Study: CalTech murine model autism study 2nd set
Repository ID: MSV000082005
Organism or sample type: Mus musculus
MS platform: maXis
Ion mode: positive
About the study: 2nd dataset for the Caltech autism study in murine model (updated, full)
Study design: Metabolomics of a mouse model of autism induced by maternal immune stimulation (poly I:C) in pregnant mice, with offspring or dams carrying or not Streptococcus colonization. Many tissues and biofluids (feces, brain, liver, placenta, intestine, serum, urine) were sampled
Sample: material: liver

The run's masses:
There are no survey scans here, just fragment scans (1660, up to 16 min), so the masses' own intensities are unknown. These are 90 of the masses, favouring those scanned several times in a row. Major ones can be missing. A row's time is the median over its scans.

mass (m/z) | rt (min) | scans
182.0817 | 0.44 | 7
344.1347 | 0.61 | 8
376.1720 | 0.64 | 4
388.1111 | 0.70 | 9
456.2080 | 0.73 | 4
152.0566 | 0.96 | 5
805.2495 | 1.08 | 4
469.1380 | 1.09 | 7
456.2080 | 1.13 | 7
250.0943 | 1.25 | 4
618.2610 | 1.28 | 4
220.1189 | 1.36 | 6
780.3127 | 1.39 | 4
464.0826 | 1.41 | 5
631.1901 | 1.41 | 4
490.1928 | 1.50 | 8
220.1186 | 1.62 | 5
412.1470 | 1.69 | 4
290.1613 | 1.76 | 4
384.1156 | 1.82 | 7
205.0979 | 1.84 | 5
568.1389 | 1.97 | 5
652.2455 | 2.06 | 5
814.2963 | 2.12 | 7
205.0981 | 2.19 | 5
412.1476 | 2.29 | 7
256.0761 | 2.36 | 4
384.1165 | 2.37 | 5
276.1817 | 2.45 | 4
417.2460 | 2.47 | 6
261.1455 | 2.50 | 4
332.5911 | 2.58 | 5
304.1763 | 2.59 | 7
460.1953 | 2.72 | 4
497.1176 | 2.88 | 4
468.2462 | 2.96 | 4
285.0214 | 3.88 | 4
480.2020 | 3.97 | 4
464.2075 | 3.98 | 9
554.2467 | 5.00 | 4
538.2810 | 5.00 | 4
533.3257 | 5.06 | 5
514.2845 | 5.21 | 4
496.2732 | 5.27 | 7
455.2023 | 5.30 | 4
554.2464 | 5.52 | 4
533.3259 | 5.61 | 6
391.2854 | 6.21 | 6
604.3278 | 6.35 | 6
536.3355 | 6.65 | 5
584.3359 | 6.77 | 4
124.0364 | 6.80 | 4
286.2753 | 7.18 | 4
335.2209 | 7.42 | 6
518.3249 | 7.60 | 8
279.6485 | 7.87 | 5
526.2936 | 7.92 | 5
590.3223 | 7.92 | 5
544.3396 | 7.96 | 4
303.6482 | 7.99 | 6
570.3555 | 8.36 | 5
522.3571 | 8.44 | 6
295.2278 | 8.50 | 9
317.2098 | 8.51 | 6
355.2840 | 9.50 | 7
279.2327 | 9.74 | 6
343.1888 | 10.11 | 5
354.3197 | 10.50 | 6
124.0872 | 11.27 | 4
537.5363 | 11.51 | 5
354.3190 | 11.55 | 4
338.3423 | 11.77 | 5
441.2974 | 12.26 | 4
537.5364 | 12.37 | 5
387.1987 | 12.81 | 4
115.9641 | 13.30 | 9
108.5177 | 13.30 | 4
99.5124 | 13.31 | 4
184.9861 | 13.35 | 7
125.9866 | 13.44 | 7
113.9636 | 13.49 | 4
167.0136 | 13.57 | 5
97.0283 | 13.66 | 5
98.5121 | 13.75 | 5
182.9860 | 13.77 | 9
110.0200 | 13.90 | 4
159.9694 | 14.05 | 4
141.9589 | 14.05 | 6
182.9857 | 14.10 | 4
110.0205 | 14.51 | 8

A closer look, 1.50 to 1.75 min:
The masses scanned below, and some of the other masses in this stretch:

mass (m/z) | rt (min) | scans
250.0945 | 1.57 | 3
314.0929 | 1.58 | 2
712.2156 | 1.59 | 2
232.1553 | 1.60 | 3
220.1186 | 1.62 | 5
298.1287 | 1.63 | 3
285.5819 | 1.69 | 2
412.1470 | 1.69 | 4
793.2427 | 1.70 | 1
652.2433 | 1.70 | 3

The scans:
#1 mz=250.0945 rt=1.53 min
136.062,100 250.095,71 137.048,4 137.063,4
Ion formula C10H12N5O3+; adduct and structure open.
Peak formulas, by exact mass: 250.095 C10H12N5O3+ (precursor); 136.062 C5H6N5+ (C5H6O3 lost)

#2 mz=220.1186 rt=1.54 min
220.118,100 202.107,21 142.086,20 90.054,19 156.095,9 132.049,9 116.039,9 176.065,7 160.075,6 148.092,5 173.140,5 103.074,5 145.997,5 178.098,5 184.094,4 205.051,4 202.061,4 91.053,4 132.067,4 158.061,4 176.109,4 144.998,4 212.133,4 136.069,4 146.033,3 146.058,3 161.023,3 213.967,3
[M+H]+ of C9H17NO5; a weak lead is pantothenic acid, CC(C)(CO)C(O)C(=O)NCCC(=O)O or something close to it.

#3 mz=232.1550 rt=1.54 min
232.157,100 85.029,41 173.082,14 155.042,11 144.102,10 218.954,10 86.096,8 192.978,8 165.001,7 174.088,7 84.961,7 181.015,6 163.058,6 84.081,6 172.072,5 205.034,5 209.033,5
acylcarnitine; CAR 4:0; C11H21NO4; [M+H]+.
Peak formulas, by exact mass: 232.157 C11H22NO4+ (precursor); 173.082 C8H13O4+ (C3H9N lost); 144.102 C7H14NO2+ (C4H8O2 lost); 86.096 C5H12N+ (C6H10O4 lost); 85.029 C4H5O2+ (C7H17NO2 lost); 84.081 C5H10N+ (C6H12O4 lost)

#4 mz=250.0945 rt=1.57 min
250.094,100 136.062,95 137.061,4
Ion formula C10H12N5O3+; adduct and structure open.
Peak formulas, by exact mass: 250.094 C10H12N5O3+ (precursor); 136.062 C5H6N5+ (C5H6O3 lost)

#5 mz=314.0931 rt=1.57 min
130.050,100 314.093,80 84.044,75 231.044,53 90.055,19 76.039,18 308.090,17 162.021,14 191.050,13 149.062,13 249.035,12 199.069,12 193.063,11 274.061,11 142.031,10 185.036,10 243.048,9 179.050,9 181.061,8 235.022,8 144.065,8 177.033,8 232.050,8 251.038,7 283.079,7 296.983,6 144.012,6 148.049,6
Candidate ion formulas, none certain: C16H13FN3O3+, score 0.62. If right, neutral C16H12FN3O3, [M+H]+. Under C16H13FN3O3+: peaks explained: 181.061 C8H9N2O3+, 142.031 C6H5FNO2+, 130.050 C5H8NO3+, 84.044 C4H6NO+, 76.039 C2H6NO2+. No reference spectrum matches.

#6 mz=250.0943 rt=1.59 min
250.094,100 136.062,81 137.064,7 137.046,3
Ion formula C10H12N5O3+; adduct and structure open.
Peak formulas, by exact mass: 250.094 C10H12N5O3+ (precursor); 137.046 C5H5N4O+ (C5H7NO2 lost); 136.062 C5H6N5+ (C5H6O3 lost)

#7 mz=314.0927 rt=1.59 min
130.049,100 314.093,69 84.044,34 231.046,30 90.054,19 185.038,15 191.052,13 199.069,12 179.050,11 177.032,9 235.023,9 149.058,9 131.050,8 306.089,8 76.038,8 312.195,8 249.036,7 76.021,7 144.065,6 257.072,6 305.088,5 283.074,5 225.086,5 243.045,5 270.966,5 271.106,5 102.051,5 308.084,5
Small ions: 90.054 C3H8NO2+. No formula scored well. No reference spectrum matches.

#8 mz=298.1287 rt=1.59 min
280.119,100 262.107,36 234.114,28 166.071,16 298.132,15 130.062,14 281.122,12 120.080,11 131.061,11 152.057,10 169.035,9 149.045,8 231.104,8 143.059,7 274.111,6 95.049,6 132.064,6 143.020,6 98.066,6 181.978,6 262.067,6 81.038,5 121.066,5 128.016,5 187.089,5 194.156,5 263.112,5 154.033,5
Tentative composition C14H20NO6+.
Peak formulas, by exact mass: 298.132 C14H20NO6+ (precursor); 280.119 C14H18NO5+ (H2O lost); 262.107 C14H16NO4+ (2 H2O lost); 234.114 C13H16NO3+ (CH2O2 + H2O lost); 166.071 C5H12NO5+ (C9H8O lost); 149.045 C5H9O5+ (C9H11NO lost); 121.066 C8H9O+ (C6H11NO5 lost); 95.049 C6H7O+
Structure candidates for C14H19NO6 [M+H]+, most likely first: CC1=C(C(=O)O)C(CCCCC(=O)O)C(C(=O)O)=C(C)N1 0.07; COc1ccc(C=NC2C(O)OC(CO)C(O)C2O)cc1 0.04; other 0.89

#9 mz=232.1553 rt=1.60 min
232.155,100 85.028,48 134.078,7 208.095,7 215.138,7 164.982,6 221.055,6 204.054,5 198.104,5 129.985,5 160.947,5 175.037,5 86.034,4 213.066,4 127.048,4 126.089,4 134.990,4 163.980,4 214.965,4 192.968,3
Ion formula C11H22NO4+; adduct and structure open. Likely class: Fatty Acyls. A better scan would help confirm this.
Peak formulas, by exact mass: 232.155 C11H22NO4+ (precursor); 85.028 C4H5O2+ (C7H17NO2 lost)

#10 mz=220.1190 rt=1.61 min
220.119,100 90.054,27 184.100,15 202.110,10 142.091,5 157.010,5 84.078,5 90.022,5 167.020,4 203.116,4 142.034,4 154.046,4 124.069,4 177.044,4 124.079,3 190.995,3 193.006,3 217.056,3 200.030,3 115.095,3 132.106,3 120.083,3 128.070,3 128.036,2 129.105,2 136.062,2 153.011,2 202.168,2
Likely formula C9H17NO5 ([M+H]+, ion C9H18NO5+).

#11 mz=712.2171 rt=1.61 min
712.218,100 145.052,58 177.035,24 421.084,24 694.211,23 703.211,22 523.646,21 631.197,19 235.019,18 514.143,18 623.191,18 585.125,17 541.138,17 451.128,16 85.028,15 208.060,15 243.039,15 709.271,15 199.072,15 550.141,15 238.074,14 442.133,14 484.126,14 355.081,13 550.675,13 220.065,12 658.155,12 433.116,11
Mass differences fit H2O to 694.211. No formula scored well. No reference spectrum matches.

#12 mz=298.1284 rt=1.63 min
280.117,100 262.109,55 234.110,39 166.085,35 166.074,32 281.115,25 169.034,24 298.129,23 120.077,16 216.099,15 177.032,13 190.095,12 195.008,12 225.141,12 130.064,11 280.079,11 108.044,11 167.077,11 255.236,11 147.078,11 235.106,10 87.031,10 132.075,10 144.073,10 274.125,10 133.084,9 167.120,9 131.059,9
Tentative composition C14H20NO6+.
Peak formulas, by exact mass: 298.129 C14H20NO6+ (precursor); 280.117 C14H18NO5+ (H2O lost); 262.109 C14H16NO4+ (2 H2O lost); 108.044 C6H6NO+ (C8H14O5 lost)

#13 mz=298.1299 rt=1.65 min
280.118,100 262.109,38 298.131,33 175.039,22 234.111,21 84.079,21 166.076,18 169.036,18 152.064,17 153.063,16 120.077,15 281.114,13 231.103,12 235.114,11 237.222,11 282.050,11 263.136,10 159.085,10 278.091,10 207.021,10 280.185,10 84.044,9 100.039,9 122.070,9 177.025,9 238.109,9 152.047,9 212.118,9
Tentative composition C14H20NO6+.
Peak formulas, by exact mass: 298.131 C14H20NO6+ (precursor); 280.118 C14H18NO5+ (H2O lost); 262.109 C14H16NO4+ (2 H2O lost); 238.109 C12H16NO4+ (C2H4O2 lost); 234.111 C13H16NO3+ (CH2O2 + H2O lost); 169.036 C7H7NO4+•; 100.039 C4H6NO2+ (C10H14O4 lost); 84.044 C4H6NO+

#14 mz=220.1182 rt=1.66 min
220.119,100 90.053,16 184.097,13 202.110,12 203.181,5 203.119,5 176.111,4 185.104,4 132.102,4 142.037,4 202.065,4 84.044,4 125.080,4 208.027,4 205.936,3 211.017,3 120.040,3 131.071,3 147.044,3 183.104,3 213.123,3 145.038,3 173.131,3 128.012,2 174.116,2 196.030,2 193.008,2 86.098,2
Likely formula C9H17NO5 ([M+H]+, ion C9H18NO5+).

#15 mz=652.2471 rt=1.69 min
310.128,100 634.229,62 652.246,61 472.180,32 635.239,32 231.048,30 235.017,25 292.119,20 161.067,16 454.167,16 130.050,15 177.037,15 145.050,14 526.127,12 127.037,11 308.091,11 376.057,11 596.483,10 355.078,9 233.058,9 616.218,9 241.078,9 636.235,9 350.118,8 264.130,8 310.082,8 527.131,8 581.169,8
Tentative composition C27H42NO17+. A better scan would help confirm this.
Peak formulas, by exact mass: 652.246 C27H42NO17+ (precursor); 581.169 C23H33O17+ (C4H9N lost); 350.118 C24H16NO2+; 310.128 C15H20NO6+; 308.091 C18H14NO4+; 292.119 C15H18NO5+; 145.050 C6H9O4+; 130.050 C5H8NO3+

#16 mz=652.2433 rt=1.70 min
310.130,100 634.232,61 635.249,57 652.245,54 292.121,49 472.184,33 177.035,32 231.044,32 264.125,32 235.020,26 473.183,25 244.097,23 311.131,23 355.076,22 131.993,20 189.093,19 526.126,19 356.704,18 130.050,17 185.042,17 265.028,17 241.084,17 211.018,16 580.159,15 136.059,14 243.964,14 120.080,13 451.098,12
Tentative composition C27H42NO17+. A better scan would help confirm this.
Peak formulas, by exact mass: 652.245 C27H42NO17+ (precursor); 635.249 C27H41NO16+•; 634.232 C27H40NO16+ (H2O lost); 473.183 C25H29O9+; 472.184 C21H30NO11+ (C6H12O6 lost); 310.130 C15H20NO6+; 292.121 C15H18NO5+; 264.125 C14H18NO4+; 244.097 C14H14NO3+; 189.093 C12H13O2+; 131.993 C3H2NO5+; 130.050 C5H8NO3+; 120.080 C8H10N+

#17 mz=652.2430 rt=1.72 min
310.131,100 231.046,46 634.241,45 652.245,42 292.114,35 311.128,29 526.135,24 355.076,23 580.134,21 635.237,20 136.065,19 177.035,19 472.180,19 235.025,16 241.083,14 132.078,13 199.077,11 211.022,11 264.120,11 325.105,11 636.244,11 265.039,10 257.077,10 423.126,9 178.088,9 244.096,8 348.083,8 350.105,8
Tentative composition C27H42NO17+. A better scan would help confirm this.
Peak formulas, by exact mass: 652.245 C27H42NO17+ (precursor); 634.241 C27H40NO16+ (H2O lost); 350.105 C20H16NO5+; 311.128 C19H19O4+; 310.131 C15H20NO6+; 292.114 C22H14N+; 235.025 C11H7O6+; 199.077 C13H11O2+

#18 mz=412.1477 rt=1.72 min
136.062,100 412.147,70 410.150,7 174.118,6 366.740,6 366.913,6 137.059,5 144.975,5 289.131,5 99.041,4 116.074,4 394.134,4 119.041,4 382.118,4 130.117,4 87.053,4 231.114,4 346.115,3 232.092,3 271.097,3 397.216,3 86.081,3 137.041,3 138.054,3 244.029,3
Formula only (level 4): C19H20F3N3O4, [M+H]+.
Peak formulas, by exact mass: 412.147 C19H21F3N3O4+ (precursor); 144.975 C2F3O4+; 136.062 C4H10NO4+; 119.041 C4H5F2N2+; 99.041 C3H6F3+

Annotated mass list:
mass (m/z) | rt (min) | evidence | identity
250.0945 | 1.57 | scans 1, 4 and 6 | C10H12N5O3+
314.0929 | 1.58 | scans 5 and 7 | not assigned
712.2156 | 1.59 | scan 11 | not assigned
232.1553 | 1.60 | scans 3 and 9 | CAR 4:0, C11H21NO4 [M+H]+
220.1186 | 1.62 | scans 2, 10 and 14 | tentatively pantothenic acid or an isomer, C9H17NO5 [M+H]+
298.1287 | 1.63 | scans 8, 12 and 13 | tentatively C14H20NO6+
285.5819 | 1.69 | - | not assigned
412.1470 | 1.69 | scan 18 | probably C19H20F3N3O4 [M+H]+
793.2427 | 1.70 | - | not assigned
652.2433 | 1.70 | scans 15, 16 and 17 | tentatively C27H42NO17+